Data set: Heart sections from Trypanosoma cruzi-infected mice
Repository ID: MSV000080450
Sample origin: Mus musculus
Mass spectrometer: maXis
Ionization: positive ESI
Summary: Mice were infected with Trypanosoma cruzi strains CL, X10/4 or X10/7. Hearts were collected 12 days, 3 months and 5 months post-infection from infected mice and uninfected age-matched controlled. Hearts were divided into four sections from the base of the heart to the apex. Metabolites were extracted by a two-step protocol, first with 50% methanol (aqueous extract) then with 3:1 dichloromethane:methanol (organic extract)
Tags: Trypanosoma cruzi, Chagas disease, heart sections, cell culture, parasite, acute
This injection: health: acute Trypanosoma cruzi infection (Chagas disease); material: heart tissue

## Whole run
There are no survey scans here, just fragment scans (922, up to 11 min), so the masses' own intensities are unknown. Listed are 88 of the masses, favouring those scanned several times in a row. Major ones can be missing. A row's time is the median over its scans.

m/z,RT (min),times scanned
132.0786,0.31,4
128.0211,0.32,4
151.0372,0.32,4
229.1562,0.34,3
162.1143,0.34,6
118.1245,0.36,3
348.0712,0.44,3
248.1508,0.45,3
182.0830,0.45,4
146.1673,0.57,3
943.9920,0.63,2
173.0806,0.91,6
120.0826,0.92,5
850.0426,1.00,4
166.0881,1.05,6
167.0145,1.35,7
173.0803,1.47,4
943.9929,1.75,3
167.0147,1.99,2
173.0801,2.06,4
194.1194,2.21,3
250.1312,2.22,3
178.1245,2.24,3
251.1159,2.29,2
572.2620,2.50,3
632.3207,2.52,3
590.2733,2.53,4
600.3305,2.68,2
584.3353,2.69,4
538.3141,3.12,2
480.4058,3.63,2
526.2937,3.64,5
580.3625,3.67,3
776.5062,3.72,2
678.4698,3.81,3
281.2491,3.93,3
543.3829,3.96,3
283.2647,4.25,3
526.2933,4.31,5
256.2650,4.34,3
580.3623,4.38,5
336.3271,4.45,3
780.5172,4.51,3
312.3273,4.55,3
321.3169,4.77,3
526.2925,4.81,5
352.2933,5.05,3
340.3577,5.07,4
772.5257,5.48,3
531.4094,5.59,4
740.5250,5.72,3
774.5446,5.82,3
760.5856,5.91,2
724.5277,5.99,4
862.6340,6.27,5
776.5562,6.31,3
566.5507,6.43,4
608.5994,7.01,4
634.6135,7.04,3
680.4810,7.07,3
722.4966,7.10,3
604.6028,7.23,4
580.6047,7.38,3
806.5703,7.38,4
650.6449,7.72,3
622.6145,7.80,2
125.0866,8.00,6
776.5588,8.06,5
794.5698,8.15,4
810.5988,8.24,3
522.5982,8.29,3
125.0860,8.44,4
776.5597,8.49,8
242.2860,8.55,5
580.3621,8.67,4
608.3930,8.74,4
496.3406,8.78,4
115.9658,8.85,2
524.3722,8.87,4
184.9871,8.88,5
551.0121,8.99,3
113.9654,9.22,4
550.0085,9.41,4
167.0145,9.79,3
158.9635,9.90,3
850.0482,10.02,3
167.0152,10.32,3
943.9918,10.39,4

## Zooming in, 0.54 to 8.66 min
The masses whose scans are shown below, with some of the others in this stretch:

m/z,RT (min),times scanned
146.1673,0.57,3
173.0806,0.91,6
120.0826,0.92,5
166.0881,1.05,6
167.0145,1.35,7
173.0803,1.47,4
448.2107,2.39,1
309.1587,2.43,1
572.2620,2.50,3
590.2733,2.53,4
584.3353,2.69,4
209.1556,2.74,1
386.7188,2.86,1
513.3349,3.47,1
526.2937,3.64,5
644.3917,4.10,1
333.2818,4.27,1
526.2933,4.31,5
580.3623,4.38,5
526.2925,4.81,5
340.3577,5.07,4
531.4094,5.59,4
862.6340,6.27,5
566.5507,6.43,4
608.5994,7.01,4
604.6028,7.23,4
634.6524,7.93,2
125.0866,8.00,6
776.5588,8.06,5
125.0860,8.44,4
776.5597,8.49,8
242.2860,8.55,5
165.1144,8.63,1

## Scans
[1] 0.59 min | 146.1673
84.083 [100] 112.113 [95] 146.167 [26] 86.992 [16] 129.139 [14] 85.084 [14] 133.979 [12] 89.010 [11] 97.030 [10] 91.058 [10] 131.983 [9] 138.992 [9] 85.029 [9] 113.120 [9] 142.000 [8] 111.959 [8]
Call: Small ions: 129.139 C7H17N2+. Formula: undetermined. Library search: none.

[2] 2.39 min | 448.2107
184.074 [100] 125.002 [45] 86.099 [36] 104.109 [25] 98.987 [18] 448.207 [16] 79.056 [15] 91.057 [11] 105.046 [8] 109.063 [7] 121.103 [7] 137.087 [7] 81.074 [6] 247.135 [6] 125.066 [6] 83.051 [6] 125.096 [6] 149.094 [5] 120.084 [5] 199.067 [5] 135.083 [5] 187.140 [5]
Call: Small ions: 121.103 C9H13+, 83.051 C5H7O+, 79.056 C6H7+. Formula: undetermined. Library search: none.

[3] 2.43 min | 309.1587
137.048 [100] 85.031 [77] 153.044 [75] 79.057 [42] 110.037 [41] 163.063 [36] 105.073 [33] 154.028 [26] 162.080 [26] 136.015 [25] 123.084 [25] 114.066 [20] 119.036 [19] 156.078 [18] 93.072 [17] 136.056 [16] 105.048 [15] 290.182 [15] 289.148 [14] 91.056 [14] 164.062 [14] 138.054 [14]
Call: Formula: undetermined. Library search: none.

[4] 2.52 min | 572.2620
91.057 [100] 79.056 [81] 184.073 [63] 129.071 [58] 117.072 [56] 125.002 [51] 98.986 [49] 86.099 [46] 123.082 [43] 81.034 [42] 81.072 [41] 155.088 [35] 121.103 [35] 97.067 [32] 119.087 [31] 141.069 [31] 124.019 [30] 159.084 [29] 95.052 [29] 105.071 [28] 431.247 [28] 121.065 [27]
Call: Small ions: 129.071 C10H9+. Formula: undetermined. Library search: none.

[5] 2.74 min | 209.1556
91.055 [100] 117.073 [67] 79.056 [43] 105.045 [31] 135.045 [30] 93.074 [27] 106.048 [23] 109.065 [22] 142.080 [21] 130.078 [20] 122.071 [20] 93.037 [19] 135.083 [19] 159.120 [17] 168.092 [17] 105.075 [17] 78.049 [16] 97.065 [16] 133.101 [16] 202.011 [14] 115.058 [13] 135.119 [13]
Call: Ion formula probably C13H21O2+. Much of the strong signal is not assigned to this ion.

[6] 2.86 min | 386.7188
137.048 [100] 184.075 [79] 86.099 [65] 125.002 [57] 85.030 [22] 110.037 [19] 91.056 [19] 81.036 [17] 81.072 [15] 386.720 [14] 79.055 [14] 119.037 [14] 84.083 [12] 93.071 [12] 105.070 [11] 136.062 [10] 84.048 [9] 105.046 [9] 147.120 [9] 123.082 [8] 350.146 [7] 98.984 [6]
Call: Small ions: 93.071 C7H9+, 79.055 C6H7+. Formula: undetermined. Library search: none.

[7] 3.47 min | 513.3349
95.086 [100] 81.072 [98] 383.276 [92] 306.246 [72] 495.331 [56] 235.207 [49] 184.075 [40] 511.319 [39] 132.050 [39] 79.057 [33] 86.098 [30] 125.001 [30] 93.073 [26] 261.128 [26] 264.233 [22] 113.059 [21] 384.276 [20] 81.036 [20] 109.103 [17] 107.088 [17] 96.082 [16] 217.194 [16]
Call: Small ions: 96.082 C6H10N+, 95.086 C7H11+, 86.098 C5H12N+. Formula: undetermined. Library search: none.

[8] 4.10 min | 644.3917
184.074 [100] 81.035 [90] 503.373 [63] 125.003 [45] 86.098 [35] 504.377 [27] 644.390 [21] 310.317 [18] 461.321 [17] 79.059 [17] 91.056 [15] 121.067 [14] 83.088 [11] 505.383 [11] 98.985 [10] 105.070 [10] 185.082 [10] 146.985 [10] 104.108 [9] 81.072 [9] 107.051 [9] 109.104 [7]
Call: Ion formula probably C31H60NNaO9P+. This ion alone may not settle the call. (p = 0.82).
Assigned peaks:
81.035 C5H5O+
86.098 C5H12N+
91.056 C7H7+
104.108 C5H14NO+
105.070 C8H9+
146.985 C4H4O4P+
503.373 C29H52NaO5+ loss of C2H8NO4P
644.390 C31H60NNaO9P+ (precursor)

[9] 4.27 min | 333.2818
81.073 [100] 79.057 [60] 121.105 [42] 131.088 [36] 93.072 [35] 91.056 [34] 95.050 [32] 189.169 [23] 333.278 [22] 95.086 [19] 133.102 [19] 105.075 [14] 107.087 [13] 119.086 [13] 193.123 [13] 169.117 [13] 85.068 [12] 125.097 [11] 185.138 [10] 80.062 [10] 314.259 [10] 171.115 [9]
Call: Ion formula probably C22H37O2+. This scan alone may not settle the call. Much of the strong signal is not assigned to this ion.

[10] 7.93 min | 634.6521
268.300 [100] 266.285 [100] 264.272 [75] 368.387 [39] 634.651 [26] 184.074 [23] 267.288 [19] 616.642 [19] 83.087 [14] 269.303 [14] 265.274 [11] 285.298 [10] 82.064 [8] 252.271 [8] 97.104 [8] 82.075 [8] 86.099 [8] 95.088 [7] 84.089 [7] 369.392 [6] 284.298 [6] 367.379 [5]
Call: Tentatively the lipid Cer 42:0;O2 (C42H85NO3, [M+H-H2O]+). (p = 0.55).
Assigned peaks:
82.064 C5H8N+
252.271 C17H34N+
266.285 C18H36N+
268.300 C18H38N+
368.387 C24H50NO+
616.642 C42H82NO+ loss of H2O
634.651 C42H84NO2+ (precursor)

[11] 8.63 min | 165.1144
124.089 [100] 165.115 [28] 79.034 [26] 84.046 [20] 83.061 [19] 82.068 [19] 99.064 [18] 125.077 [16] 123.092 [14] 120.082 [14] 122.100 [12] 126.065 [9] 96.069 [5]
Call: Ion formula probably C8H13N4+. This scan alone may not settle the call. Much of the strong signal is not assigned to this ion.

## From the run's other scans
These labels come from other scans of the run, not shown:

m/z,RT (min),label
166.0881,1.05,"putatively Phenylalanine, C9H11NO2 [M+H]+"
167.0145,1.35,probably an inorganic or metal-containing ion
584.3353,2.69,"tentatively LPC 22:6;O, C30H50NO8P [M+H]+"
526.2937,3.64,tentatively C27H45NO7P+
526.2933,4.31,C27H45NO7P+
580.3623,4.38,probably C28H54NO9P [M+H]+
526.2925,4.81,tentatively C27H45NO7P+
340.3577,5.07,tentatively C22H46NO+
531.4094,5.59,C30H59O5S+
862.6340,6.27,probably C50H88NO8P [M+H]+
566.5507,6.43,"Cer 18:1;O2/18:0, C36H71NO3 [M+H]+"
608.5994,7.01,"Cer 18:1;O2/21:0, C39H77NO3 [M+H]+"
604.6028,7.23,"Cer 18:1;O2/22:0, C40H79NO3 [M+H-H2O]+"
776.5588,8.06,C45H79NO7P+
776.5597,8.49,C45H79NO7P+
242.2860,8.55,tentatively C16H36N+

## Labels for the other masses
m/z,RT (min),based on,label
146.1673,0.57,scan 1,unknown
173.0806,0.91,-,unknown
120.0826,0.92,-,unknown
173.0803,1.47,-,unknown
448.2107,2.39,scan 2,unknown
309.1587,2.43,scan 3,unknown
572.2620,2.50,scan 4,unknown
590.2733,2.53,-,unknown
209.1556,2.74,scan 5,tentatively C13H21O2+ (the spectrum may be mixed)
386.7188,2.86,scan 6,unknown
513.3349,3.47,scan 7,unknown
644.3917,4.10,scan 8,tentatively C31H60NNaO9P+
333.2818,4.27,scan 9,tentatively C22H37O2+ (the spectrum may be mixed)
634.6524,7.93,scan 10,"tentatively Cer 42:0;O2, C42H85NO3 [M+H-H2O]+"
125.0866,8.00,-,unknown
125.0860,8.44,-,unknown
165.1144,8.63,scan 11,tentatively C8H13N4+ (the spectrum may be mixed)